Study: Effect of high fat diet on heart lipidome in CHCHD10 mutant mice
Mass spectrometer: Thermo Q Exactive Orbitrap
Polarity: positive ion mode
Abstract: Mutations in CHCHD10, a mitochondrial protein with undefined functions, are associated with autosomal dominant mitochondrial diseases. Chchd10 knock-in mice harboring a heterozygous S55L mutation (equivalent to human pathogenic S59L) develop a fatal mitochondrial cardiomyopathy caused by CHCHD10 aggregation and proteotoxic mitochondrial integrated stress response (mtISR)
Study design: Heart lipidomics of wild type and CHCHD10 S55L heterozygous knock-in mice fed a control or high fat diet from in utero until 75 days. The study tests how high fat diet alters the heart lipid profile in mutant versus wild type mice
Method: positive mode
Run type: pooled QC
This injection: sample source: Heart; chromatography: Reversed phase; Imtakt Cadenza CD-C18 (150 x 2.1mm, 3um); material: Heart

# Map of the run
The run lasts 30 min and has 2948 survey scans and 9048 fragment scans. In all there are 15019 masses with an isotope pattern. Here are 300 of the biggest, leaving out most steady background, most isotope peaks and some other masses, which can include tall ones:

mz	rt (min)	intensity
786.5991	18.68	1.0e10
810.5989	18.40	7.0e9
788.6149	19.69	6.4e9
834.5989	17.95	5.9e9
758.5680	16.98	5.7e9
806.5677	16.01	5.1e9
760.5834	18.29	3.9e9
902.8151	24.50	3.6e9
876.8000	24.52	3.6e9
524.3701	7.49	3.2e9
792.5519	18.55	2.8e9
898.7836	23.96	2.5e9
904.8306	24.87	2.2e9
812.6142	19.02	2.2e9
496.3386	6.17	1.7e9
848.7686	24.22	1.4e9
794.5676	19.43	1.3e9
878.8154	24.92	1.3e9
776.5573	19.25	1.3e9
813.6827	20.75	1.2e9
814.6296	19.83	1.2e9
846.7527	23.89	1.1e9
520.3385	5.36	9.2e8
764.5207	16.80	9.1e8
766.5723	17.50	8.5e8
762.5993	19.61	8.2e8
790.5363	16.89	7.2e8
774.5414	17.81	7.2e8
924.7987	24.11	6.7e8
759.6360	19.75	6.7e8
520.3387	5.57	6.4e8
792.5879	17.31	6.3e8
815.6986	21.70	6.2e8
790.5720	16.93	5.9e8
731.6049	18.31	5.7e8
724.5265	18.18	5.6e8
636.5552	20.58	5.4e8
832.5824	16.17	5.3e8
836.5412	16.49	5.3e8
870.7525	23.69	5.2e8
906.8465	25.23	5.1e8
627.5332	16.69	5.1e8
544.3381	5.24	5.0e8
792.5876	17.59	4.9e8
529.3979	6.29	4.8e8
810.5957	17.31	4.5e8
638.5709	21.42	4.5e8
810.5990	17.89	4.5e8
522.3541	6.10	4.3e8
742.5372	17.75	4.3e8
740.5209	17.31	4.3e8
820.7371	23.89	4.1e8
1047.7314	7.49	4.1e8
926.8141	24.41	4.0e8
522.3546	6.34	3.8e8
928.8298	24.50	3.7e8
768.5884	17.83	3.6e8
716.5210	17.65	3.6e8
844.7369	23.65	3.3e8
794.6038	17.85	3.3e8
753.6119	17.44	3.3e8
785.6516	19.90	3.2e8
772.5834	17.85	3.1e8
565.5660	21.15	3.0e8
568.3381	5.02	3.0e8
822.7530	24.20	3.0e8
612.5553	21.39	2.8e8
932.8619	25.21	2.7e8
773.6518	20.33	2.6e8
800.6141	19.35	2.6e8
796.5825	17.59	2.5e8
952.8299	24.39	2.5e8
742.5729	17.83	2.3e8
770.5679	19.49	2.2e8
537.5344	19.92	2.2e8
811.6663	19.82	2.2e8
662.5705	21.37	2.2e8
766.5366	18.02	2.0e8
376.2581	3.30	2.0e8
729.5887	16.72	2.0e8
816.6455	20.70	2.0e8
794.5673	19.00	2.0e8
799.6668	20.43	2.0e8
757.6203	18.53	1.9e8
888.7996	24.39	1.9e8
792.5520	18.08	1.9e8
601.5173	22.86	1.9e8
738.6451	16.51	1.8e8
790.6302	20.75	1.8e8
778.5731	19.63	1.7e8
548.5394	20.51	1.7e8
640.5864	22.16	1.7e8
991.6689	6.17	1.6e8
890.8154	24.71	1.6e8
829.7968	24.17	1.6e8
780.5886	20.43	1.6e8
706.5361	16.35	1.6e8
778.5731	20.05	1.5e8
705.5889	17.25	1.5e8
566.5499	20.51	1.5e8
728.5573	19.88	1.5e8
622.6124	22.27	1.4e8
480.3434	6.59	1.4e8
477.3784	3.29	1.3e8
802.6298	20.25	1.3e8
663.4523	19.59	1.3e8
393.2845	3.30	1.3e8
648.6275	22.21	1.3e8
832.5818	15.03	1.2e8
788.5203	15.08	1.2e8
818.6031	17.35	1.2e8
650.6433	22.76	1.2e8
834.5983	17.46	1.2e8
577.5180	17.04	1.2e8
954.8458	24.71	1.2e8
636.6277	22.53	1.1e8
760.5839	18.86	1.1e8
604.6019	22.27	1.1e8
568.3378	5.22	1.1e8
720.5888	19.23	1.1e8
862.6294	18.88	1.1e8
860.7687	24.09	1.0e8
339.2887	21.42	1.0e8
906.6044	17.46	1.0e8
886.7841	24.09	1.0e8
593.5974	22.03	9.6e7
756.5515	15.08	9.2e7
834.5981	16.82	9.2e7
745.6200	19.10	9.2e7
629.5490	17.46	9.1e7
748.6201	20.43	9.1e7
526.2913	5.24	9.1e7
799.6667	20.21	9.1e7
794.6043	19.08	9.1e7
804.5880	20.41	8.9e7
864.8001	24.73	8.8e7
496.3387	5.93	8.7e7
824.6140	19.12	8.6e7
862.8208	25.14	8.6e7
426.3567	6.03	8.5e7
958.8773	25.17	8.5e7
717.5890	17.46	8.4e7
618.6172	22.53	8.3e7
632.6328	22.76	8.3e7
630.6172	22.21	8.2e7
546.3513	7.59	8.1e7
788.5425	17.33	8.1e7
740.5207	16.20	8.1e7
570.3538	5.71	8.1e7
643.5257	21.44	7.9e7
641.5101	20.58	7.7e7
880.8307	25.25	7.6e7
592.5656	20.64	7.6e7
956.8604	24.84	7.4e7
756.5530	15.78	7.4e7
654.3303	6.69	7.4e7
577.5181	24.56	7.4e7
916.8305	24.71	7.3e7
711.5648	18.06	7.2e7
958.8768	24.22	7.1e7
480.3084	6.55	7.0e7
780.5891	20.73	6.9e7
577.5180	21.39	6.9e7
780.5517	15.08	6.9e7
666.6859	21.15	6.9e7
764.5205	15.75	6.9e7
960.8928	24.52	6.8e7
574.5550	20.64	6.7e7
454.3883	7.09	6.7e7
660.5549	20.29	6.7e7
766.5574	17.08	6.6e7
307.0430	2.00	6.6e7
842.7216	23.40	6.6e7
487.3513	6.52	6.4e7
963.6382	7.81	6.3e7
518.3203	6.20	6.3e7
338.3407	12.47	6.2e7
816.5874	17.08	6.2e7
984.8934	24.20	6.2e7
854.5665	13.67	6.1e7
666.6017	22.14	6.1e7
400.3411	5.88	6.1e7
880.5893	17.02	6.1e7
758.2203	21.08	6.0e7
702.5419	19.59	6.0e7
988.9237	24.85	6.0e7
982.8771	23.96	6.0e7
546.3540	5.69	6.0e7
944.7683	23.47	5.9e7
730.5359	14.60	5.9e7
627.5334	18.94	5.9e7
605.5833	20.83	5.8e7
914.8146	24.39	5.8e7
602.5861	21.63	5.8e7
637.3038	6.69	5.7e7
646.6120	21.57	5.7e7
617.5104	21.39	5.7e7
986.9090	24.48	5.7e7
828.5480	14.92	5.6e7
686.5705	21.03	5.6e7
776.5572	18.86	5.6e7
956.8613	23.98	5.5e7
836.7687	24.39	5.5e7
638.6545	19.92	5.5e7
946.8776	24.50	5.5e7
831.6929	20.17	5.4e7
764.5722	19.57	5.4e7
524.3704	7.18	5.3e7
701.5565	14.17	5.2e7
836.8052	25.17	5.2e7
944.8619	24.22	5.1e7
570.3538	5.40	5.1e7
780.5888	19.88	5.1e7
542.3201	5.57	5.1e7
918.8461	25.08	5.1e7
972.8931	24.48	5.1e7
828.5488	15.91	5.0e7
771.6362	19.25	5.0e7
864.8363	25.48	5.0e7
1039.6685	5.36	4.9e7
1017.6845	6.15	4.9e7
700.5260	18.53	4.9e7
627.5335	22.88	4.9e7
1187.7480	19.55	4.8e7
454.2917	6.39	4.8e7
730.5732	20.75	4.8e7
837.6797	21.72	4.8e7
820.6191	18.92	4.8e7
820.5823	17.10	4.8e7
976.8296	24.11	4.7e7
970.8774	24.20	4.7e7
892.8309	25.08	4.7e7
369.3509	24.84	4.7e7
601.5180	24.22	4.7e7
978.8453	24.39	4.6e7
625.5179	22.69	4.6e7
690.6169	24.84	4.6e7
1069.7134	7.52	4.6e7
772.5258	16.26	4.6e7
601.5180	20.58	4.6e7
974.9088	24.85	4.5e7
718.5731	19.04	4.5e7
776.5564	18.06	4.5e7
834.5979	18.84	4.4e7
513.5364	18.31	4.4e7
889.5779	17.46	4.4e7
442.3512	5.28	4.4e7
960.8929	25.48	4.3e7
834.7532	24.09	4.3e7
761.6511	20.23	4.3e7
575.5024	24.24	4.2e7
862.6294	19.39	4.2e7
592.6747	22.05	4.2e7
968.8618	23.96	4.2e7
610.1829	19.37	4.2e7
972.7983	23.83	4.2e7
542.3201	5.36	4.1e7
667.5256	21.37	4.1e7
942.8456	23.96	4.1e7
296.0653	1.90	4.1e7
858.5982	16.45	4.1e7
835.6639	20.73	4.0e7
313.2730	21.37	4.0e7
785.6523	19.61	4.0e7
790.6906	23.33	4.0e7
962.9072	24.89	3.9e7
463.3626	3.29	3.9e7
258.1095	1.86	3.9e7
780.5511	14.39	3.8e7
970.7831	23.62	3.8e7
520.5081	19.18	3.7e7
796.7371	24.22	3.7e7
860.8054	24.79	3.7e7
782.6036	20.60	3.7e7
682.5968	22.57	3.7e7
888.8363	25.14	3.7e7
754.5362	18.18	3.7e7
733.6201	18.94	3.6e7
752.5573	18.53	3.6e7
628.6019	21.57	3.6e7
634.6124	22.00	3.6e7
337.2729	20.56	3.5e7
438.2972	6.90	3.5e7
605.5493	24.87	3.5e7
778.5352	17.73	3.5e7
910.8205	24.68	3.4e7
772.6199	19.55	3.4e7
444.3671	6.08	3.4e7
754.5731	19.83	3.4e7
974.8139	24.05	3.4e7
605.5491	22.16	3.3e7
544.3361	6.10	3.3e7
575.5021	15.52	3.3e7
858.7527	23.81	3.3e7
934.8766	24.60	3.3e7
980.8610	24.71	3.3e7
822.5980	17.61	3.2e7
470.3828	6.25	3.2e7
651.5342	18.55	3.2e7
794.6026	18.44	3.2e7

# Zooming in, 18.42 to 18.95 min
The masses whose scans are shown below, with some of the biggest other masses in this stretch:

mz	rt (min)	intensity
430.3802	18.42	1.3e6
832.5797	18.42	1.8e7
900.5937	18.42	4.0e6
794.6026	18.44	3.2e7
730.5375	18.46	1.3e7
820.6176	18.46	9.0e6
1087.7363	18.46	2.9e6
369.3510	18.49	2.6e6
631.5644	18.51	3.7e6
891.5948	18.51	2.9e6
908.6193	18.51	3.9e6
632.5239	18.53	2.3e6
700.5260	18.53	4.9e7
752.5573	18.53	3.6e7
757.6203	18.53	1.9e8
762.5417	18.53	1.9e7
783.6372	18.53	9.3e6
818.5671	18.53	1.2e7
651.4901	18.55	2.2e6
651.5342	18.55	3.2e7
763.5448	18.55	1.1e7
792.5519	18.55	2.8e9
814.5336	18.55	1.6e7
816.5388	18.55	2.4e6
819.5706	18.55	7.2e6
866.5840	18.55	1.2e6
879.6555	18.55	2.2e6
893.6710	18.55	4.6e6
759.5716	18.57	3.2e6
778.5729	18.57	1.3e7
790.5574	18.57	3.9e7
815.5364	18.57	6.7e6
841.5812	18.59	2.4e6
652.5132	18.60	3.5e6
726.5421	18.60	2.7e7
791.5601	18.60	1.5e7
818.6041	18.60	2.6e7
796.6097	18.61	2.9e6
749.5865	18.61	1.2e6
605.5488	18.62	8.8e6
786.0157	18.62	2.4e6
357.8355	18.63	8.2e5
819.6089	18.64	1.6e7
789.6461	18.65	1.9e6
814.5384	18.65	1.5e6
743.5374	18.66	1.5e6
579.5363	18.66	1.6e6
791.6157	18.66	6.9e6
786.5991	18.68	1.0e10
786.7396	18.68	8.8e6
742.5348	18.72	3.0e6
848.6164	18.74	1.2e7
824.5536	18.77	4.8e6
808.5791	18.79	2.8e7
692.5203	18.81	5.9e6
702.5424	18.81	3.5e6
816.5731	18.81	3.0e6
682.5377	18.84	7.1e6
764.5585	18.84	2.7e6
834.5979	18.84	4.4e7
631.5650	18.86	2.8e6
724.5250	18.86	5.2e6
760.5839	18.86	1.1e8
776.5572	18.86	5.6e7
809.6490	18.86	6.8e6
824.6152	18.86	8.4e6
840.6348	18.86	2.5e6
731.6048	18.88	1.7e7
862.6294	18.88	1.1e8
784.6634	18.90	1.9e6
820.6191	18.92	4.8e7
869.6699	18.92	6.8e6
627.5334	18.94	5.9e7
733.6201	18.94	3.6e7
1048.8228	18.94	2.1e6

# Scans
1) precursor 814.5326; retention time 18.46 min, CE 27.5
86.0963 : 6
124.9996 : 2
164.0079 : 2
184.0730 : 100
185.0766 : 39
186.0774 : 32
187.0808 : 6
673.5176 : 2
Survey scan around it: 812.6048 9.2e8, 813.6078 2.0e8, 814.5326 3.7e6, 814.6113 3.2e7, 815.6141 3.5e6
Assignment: Ion formula probably C45H78NNaO8P+. Estimated probability 0.78. Likely class: Glycerophospholipids. The spectrum may be mixed.
Peak assignments: 86.0963 C5H12N+

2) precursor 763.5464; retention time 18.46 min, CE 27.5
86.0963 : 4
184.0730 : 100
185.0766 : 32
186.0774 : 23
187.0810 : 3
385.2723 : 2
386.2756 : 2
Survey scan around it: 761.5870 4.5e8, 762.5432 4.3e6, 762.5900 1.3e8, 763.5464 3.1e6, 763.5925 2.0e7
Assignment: Ion formula probably C44H77NO7P+. Estimated probability 0.76. Likely class: Glycerophospholipids. What was isolated is the M+1 isotope of that ion. The spectrum may be mixed.

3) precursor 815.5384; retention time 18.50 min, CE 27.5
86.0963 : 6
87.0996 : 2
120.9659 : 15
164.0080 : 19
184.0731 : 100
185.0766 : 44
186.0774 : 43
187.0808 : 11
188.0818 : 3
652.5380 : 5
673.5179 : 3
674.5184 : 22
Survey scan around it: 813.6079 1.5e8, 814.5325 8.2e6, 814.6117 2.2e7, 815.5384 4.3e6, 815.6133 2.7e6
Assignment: Ion formula probably C45H78NNaO8P+. What was isolated is the M+1 isotope of that ion. Estimated probability 0.76.

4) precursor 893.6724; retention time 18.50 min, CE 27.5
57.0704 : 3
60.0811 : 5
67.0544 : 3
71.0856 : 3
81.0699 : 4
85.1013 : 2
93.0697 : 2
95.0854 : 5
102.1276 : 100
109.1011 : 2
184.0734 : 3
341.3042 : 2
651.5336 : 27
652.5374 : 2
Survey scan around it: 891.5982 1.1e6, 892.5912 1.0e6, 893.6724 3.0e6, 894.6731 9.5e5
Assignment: Ion formula probably C51H94N2O8P+.
Peak assignments: 60.0811 C3H10N+; 81.0699 C6H9+; 95.0854 C7H11+; 102.1276 C6H16N+

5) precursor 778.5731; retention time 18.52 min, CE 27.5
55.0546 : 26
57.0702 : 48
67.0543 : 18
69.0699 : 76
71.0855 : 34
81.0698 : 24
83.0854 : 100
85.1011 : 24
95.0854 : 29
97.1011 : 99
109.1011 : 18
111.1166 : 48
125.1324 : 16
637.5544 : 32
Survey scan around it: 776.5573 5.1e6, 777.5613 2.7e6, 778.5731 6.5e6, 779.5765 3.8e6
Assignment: Mass differences fit C2H8NO4P to 637.5544. Small ions: 125.1324 C9H17+, 111.1166 C8H15+, 109.1011 C8H13+, 97.1011 C7H13+, 95.0854 C7H11+, 85.1011 C6H13+, 83.0854 C6H11+, 81.0698 C6H9+, 71.0855 C5H11+, 69.0699 C5H9+, 67.0543 C5H7+, 57.0702 C4H9+, 55.0546 C4H7+.

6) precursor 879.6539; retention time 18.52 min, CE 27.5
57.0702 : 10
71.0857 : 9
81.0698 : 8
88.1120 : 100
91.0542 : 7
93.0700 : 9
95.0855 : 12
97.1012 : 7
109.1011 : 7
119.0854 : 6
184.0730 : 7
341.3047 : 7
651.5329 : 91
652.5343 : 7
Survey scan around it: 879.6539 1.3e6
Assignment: Tentatively the lipid PC 42:6 (C50H88NO8P, [M+NH4]+). Another ion of the same compound would help confirm this. Estimated probability 0.51.
Peak assignments: 57.0702 C4H9+; 71.0857 C5H11+; 81.0698 C6H9+; 88.1120 C5H14N+; 91.0542 C7H7+; 93.0700 C7H9+; 95.0855 C7H11+; 97.1012 C7H13+; 109.1011 C8H13+; 119.0854 C9H11+; 341.3047 C21H41O3+

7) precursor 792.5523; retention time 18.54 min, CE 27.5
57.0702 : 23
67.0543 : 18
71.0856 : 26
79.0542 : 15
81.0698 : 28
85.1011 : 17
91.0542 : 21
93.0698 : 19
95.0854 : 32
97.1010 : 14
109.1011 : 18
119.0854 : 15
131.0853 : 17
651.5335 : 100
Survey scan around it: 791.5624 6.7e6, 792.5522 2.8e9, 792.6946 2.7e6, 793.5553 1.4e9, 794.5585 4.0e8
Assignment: phosphatidylethanolamine; PE 40:6; C45H78NO8P; [M+H]+.
Peak assignments: 57.0702 C4H9+; 67.0543 C5H7+; 71.0856 C5H11+; 79.0542 C6H7+; 81.0698 C6H9+; 85.1011 C6H13+; 91.0542 C7H7+; 93.0698 C7H9+; 95.0854 C7H11+; 97.1010 C7H13+; 109.1011 C8H13+; 119.0854 C9H11+; 131.0853 C10H11+; 651.5335 C43H71O4+

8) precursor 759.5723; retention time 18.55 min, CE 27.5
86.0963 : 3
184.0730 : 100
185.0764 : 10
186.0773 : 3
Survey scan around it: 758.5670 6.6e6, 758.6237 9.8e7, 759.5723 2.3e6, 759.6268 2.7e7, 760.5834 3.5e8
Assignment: Likely the lipid PC 34:2 (C42H80NO8P, [M+H]+). What was isolated is the M+1 isotope of that ion. Estimated probability 0.88. The spectrum may be mixed.

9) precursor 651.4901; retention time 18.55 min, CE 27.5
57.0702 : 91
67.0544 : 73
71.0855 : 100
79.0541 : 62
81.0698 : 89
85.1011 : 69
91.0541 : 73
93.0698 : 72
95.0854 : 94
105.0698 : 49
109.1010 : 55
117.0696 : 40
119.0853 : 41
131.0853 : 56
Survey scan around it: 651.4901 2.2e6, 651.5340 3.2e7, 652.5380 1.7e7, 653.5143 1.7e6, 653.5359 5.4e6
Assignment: Candidate ion formulas, none certain: C49H63+ 0.31. Small ions: 131.0853 C10H11+, 119.0853 C9H11+, 117.0696 C9H9+, 109.1010 C8H13+, 105.0698 C8H9+, 95.0854 C7H11+, 93.0698 C7H9+, 91.0541 C7H7+, 85.1011 C6H13+, 81.0698 C6H9+, 79.0541 C6H7+, 71.0855 C5H11+, 67.0544 C5H7+, 57.0702 C4H9+. Commonly read as 91.0541 (benzyl or tropylium), though other structures fit. The spectrum may be mixed.

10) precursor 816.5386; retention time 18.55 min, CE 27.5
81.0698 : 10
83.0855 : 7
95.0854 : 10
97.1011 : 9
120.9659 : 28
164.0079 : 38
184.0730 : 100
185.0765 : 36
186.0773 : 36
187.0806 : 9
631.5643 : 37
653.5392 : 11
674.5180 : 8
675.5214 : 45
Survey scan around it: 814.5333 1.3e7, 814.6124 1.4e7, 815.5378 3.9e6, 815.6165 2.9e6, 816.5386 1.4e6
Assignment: Mass differences fit C2H8NO4P to 675.5214. Small ions: 97.1011 C7H13+, 95.0854 C7H11+, 83.0855 C6H11+, 81.0698 C6H9+.

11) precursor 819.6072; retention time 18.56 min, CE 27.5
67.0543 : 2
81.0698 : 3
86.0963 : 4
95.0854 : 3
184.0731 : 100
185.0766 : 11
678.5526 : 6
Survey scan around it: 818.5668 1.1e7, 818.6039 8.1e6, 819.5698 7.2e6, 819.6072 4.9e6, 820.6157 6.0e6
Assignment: Ion formula probably C48H85NO7P+. What was isolated is the M+1 isotope of that ion. Estimated probability 0.77. The spectrum may be mixed.

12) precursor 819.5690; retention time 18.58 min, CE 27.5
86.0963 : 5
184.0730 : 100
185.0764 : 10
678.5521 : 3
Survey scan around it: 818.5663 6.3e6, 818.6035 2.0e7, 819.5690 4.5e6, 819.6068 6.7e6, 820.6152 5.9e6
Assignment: Ion formula probably C47H81NO8P+. The spectrum may be mixed.

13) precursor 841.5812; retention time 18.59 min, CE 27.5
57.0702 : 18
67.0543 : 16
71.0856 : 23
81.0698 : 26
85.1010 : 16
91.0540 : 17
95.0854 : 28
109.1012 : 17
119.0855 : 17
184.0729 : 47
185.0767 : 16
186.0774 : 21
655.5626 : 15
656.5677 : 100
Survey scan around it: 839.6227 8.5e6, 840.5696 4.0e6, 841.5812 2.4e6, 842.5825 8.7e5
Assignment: Small ions: 119.0855 C9H11+, 109.1012 C8H13+, 95.0854 C7H11+, 91.0540 C7H7+, 85.1010 C6H13+, 81.0698 C6H9+, 71.0856 C5H11+, 67.0543 C5H7+, 57.0702 C4H9+. Commonly read as 91.0540 (benzyl or tropylium), though other structures fit.

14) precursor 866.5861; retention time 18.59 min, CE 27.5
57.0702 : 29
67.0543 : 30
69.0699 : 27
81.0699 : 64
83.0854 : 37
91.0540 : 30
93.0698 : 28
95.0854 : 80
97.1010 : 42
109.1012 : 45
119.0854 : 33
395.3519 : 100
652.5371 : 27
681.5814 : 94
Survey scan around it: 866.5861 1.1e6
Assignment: Ion formula probably C46H86NNaO10P+. Another ion of the same compound would help confirm this. Estimated probability 0.73.
Peak assignments: 57.0702 C4H9+; 67.0543 C5H7+; 69.0699 C5H9+; 81.0699 C6H9+; 83.0854 C6H11+; 91.0540 C7H7+; 93.0698 C7H9+; 95.0854 C7H11+; 97.1010 C7H13+; 109.1012 C8H13+; 119.0854 C9H11+; 395.3519 C25H47O3+; 681.5814 C45H77O4+

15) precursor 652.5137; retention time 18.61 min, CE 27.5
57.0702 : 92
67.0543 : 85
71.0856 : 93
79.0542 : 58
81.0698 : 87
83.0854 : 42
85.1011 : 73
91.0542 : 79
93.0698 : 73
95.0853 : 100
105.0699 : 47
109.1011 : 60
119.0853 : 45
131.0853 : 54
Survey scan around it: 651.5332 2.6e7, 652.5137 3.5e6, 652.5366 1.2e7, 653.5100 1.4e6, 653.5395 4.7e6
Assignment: Candidate ion formulas, none certain: C38H70NO7+ 0.88. Under C38H70NO7+: fragment formulas: 131.0853 C10H11+, 119.0853 C9H11+, 109.1011 C8H13+, 105.0699 C8H9+, 95.0853 C7H11+, 93.0698 C7H9+, 91.0542 C7H7+, 85.1011 C6H13+, 83.0854 C6H11+, 81.0698 C6H9+, 79.0542 C6H7+, 71.0856 C5H11+, 67.0543 C5H7+, 57.0702 C4H9+. The spectrum may be mixed.

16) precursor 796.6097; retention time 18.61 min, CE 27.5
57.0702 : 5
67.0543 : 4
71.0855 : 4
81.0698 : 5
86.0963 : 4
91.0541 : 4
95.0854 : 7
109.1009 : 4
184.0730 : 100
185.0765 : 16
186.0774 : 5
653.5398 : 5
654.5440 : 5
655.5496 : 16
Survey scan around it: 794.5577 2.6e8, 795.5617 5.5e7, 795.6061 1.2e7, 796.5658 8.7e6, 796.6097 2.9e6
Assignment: Tentatively the lipid PC O-38:5 (C46H84NO7P, [M+H]+). What was isolated is the M+2 isotope of that ion. Estimated probability 0.70. The spectrum may be mixed.

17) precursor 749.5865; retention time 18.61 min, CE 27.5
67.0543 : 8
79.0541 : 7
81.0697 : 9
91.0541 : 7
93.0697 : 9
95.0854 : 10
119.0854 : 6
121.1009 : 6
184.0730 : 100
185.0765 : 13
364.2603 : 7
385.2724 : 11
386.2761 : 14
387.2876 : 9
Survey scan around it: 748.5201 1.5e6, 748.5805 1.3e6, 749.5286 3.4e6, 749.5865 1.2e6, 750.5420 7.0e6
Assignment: Small ions: 121.1009 C9H13+, 119.0854 C9H11+, 95.0854 C7H11+, 93.0697 C7H9+, 91.0541 C7H7+, 81.0697 C6H9+, 79.0541 C6H7+, 67.0543 C5H7+. The spectrum may be mixed.

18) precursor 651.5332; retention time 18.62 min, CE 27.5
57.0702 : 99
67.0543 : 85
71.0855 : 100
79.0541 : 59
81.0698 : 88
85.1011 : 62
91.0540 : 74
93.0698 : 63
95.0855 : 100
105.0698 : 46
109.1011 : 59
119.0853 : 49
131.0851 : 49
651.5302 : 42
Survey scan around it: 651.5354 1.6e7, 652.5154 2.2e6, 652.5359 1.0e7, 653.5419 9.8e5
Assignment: Comes out with scan 7, which has this ion among its fragments, so it may be a piece broken off in the ion source. Going by this scan only: Ion formula probably C43H71O4+.
Peak assignments: 57.0702 C4H9+; 67.0543 C5H7+; 71.0855 C5H11+; 79.0541 C6H7+; 81.0698 C6H9+; 85.1011 C6H13+; 91.0540 C7H7+; 93.0698 C7H9+; 95.0855 C7H11+; 105.0698 C8H9+; 109.1011 C8H13+; 119.0853 C9H11+; 131.0851 C10H11+; 651.5302 precursor

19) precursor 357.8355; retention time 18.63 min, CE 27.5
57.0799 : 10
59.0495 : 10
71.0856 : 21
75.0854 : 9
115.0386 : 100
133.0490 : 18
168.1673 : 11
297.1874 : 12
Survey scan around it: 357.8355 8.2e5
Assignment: Small ions: 115.0386 C5H7O3+, 71.0856 C5H11+, 59.0495 C3H7O+.

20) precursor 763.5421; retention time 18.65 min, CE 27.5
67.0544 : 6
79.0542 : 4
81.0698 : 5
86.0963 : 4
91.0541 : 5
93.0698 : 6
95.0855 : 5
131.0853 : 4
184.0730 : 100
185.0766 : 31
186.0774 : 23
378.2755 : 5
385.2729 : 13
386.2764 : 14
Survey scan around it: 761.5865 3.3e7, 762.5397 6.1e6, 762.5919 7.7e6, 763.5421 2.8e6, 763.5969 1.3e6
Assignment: Ion formula probably C44H77NO7P+. What was isolated is the M+1 isotope of that ion. Estimated probability 0.71.

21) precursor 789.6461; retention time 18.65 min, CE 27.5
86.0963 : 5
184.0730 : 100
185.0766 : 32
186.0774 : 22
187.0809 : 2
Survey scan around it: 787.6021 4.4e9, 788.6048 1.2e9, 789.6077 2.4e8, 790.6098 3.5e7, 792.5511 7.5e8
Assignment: Ion formula probably C44H90N2O7P+. Estimated probability 0.78. The spectrum may be mixed.
Peak assignments: 86.0963 C5H12N+

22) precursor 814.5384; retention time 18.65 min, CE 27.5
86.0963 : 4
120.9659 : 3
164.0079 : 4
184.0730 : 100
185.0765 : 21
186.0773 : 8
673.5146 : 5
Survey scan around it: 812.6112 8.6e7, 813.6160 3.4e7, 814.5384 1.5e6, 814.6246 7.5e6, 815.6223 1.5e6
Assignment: Ion formula probably C45H78NNaO8P+. Estimated probability 0.78. Likely class: Glycerophospholipids. The spectrum may be mixed.
Peak assignments: 86.0963 C5H12N+; 673.5146 C43H70NaO4+

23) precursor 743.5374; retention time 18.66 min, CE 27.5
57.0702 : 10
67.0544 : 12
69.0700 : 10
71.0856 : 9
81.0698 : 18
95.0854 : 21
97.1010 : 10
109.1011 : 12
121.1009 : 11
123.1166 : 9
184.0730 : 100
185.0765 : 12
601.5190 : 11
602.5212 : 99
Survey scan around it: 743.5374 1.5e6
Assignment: Ion formula probably C41H77NO8P+. Estimated probability 0.88. Likely class: Glycerophospholipids. What was isolated is the M+1 isotope of that ion.

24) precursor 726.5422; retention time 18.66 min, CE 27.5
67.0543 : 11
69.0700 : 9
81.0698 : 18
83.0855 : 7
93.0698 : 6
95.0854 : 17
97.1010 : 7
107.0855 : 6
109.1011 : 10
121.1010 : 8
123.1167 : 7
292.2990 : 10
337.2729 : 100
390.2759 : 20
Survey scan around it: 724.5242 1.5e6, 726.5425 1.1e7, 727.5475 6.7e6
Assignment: Ion C41H77NO7P+, likely [M+H]+ of C41H76NO7P; structure open. Estimated probability 0.98. Likely class: Glycerophospholipids.
Peak assignments: 67.0543 C5H7+; 69.0700 C5H9+; 81.0698 C6H9+; 83.0855 C6H11+; 93.0698 C7H9+; 95.0854 C7H11+; 97.1010 C7H13+; 107.0855 C8H11+; 109.1011 C8H13+; 121.1010 C9H13+; 123.1167 C9H15+; 292.2990 C20H38N+; 337.2729 C21H37O3+; 390.2759 C20H41NO4P+

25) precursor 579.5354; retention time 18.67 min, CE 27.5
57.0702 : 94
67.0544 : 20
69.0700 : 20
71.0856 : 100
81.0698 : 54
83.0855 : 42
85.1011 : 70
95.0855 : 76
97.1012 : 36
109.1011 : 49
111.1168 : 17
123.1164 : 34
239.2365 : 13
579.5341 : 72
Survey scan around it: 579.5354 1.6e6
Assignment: Ion C37H71O4+, likely [M+H-H2O]+ of C37H72O5; structure open. Estimated probability 0.86. Likely class: Glycerolipids.
Peak assignments: 57.0702 C4H9+; 67.0544 C5H7+; 69.0700 C5H9+; 71.0856 C5H11+; 81.0698 C6H9+; 83.0855 C6H11+; 85.1011 C6H13+; 95.0855 C7H11+; 97.1012 C7H13+; 109.1011 C8H13+; 111.1168 C8H15+; 123.1164 C9H15+; 239.2365 C16H31O+; 579.5341 precursor

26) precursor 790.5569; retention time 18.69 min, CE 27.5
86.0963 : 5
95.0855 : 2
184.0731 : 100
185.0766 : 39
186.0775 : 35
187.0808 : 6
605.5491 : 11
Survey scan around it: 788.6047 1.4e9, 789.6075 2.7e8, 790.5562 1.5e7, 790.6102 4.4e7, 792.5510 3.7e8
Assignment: Ion C42H81NO10P+, likely [M+H]+ of C42H80NO10P; structure open. Estimated probability 0.90. Likely class: Glycerophospholipids. The spectrum may be mixed.
Peak assignments: 86.0963 C5H12N+; 605.5491 C39H73O4+

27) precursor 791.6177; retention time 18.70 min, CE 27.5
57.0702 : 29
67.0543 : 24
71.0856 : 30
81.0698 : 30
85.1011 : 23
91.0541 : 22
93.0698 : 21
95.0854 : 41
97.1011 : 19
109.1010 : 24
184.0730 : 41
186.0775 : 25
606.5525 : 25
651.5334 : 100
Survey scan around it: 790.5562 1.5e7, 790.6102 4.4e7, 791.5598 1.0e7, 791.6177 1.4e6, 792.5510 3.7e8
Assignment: Small ions: 109.1010 C8H13+, 97.1011 C7H13+, 95.0854 C7H11+, 93.0698 C7H9+, 91.0541 C7H7+, 85.1011 C6H13+, 81.0698 C6H9+, 71.0856 C5H11+, 67.0543 C5H7+, 57.0702 C4H9+. Commonly read as 91.0541 (benzyl or tropylium), though other structures fit. The spectrum may be mixed.

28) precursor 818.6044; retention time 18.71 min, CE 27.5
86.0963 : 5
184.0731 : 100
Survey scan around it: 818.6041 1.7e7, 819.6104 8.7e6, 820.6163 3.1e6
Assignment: Ion C48H85NO7P+, likely [M+H]+ of C48H84NO7P; structure open. Estimated probability 0.89. Likely class: Glycerophospholipids.
Peak assignments: 86.0963 C5H12N+

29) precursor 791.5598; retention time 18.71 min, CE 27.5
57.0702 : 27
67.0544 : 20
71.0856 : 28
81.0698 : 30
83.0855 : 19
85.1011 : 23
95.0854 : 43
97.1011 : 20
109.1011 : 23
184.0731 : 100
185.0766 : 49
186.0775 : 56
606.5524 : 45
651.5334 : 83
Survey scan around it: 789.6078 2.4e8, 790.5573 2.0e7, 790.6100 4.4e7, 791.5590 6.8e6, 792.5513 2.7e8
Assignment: Likely the lipid PC 34:2;O2 (C42H80NO10P, [M+H]+). What was isolated is the M+1 isotope of that ion. Estimated probability 0.85.

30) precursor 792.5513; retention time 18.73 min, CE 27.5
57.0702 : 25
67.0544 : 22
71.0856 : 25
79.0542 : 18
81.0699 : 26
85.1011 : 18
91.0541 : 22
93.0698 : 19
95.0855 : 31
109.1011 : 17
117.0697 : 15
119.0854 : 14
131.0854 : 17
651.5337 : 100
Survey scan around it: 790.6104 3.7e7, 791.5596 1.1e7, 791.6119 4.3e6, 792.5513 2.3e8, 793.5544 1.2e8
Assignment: PE 40:6, C45H78NO8P, [M+H]+; phosphatidylethanolamine by its class-specific fragments.
Peak assignments: 57.0702 C4H9+; 67.0544 C5H7+; 71.0856 C5H11+; 79.0542 C6H7+; 81.0699 C6H9+; 85.1011 C6H13+; 91.0541 C7H7+; 93.0698 C7H9+; 95.0855 C7H11+; 109.1011 C8H13+; 117.0697 C9H9+; 119.0854 C9H11+; 131.0854 C10H11+; 651.5337 C43H71O4+

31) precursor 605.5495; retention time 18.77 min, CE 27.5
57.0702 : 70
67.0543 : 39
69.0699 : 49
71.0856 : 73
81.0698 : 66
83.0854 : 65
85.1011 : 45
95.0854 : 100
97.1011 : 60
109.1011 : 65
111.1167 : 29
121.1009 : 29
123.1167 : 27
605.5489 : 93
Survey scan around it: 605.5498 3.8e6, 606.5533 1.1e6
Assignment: Ion C39H73O4+, likely [M+H-H2O]+ of C39H74O5; structure open. Estimated probability 0.96. Likely class: Glycerolipids.
Peak assignments: 57.0702 C4H9+; 67.0543 C5H7+; 69.0699 C5H9+; 71.0856 C5H11+; 81.0698 C6H9+; 83.0854 C6H11+; 85.1011 C6H13+; 95.0854 C7H11+; 97.1011 C7H13+; 109.1011 C8H13+; 111.1167 C8H15+; 121.1009 C9H13+; 123.1167 C9H15+; 605.5489 precursor

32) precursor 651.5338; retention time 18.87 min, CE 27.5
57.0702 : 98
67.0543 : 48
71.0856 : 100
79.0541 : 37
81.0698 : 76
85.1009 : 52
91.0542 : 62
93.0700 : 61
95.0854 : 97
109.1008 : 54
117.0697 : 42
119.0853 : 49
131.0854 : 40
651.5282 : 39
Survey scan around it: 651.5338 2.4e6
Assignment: This mass peaks at the same time as that of scan 7, whose fragments include this mass, so it may be a piece formed before the scan. Without that clue: Ion formula probably C43H71O4+.
Peak assignments: 57.0702 C4H9+; 67.0543 C5H7+; 71.0856 C5H11+; 79.0541 C6H7+; 81.0698 C6H9+; 85.1009 C6H13+; 91.0542 C7H7+; 93.0700 C7H9+; 95.0854 C7H11+; 109.1008 C8H13+; 117.0697 C9H9+; 119.0853 C9H11+; 131.0854 C10H11+; 651.5282 precursor

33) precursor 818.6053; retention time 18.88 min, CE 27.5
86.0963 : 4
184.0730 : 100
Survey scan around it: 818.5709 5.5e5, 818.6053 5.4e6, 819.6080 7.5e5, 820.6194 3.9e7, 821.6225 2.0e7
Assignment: Ion C48H85NO7P+, likely [M+H]+ of C48H84NO7P; structure open. Estimated probability 0.89. Likely class: Glycerophospholipids.
Peak assignments: 86.0963 C5H12N+

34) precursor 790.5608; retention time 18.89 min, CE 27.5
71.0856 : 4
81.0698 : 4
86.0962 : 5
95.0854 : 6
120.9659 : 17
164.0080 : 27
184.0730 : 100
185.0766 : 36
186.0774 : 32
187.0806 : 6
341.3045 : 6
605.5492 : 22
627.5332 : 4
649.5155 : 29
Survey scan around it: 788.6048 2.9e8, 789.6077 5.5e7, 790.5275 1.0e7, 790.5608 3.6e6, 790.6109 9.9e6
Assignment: Ion C42H81NO10P+, likely [M+H]+ of C42H80NO10P; structure open. Estimated probability 0.78. Likely class: Glycerophospholipids. This scan alone may not settle the call. The spectrum may be mixed.
Peak assignments: 81.0698 C6H9+; 86.0962 C5H12N+; 95.0854 C7H11+; 341.3045 C21H41O3+; 605.5492 C39H73O4+; 627.5332 C41H71O4+; 649.5155 C36H74O7P+

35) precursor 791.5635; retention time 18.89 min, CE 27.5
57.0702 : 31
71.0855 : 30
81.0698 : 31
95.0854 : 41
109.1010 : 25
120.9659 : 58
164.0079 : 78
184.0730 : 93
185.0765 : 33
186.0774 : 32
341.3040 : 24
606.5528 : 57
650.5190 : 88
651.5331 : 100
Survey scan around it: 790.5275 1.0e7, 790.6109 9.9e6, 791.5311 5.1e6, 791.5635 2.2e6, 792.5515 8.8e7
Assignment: Tentatively the lipid PC 34:2;O2 (C42H80NO10P, [M+H]+). What was isolated is the M+1 isotope of that ion. Estimated probability 0.53. The spectrum may be mixed.

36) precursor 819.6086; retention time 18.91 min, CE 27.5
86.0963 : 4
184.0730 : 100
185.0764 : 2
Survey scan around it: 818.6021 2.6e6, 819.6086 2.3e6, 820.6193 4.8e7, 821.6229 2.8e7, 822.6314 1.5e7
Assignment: Likely the lipid PC O-40:7 (C48H84NO7P, [M+H]+). What was isolated is the M+1 isotope of that ion. Estimated probability 0.82.

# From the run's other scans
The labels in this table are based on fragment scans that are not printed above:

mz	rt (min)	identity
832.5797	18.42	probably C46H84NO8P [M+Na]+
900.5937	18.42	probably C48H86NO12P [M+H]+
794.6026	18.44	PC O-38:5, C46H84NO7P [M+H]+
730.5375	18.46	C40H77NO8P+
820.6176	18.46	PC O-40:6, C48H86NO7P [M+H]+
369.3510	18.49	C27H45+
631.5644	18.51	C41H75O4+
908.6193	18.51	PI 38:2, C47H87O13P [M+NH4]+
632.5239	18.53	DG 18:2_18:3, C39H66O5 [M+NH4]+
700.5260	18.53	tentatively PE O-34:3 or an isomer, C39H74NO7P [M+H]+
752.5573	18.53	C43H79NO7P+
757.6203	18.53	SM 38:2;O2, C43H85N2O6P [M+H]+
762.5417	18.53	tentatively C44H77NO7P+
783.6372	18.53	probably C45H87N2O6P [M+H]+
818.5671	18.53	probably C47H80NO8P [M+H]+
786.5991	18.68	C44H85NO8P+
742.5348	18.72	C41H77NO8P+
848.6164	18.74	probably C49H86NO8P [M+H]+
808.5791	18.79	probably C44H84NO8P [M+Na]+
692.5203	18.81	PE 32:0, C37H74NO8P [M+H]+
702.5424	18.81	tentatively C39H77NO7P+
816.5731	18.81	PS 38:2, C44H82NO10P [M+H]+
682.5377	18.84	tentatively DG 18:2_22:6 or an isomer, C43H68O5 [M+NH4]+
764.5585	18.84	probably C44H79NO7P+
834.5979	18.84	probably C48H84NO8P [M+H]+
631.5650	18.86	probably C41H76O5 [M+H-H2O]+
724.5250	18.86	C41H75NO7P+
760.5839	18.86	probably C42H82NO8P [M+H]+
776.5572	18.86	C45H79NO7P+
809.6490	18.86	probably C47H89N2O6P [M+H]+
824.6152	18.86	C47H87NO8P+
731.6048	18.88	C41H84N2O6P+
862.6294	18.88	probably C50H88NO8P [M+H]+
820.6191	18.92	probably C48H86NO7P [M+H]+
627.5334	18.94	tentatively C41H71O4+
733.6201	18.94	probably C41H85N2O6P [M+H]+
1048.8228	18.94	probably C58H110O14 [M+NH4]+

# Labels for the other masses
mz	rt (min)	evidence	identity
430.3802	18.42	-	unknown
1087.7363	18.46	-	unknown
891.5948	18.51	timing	probably [M+H]+ of the molecule that gives 908.6193 (PI 38:2)
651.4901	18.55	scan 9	unknown
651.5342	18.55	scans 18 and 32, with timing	C43H71O4+, probably an in-source fragment of the molecule that gives 792.5519 (PE 40:6)
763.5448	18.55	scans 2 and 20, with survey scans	probably an isotope peak of 762.5417
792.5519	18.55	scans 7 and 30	PE 40:6, C45H78NO8P [M+H]+
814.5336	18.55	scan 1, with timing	probably [M+Na]+ of the molecule that gives 792.5519 (PE 40:6)
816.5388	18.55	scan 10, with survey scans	probably an isotope peak of 814.5336
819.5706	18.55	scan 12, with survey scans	probably an isotope peak of 818.5671
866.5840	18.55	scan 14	tentatively C46H86NNaO10P+
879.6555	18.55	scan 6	tentatively PC 42:6, C50H88NO8P [M+NH4]+
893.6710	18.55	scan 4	tentatively C51H94N2O8P+
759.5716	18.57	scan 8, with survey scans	probably an isotope peak of 758.5682
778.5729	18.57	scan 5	unknown
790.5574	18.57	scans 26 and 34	probably C42H80NO10P [M+H]+ (the spectrum may be mixed)
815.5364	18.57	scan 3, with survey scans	probably an isotope peak of 814.5336
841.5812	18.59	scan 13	unknown
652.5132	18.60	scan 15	unknown
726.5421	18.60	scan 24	probably C41H76NO7P [M+H]+
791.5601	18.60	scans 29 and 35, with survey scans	probably an isotope peak of 790.5574
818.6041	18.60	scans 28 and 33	probably C48H84NO7P [M+H]+
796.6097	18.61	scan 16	perhaps an isotope peak of C46H85NO7P+
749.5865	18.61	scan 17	unknown
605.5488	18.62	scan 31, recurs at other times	probably C39H74O5 [M+H-H2O]+ (perhaps background, or a peak's tail)
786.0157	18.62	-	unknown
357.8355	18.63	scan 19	unknown
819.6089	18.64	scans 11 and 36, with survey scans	probably an isotope peak of 818.6041
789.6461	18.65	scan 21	tentatively C44H90N2O7P+ (the spectrum may be mixed)
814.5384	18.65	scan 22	tentatively C45H78NNaO8P+ (the spectrum may be mixed)
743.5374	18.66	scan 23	perhaps an isotope peak of C41H77NO8P+
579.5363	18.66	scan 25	probably C37H72O5 [M+H-H2O]+
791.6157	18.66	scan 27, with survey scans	probably an isotope peak of 786.5991
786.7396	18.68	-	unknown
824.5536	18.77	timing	probably [M+K]+ of the molecule that gives 808.5791 (C44H84NO8P)
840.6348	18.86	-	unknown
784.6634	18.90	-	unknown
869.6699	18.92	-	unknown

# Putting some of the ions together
- At 18.51 min, 2 masses probably come from one molecule, PI 38:2 (C47H87O13P): 908.6193 [M+NH4]+ and 891.5948 [M+H]+.
- At 18.55 min, 3 masses probably come from one molecule, PE 40:6 (C45H78NO8P): 792.5519 [M+H]+, 814.5336 [M+Na]+ and 651.5342 fragment.
- At 18.79 min, 2 masses probably come from one molecule, C44H84NO8P: 808.5791 [M+Na]+ and 824.5536 [M+K]+.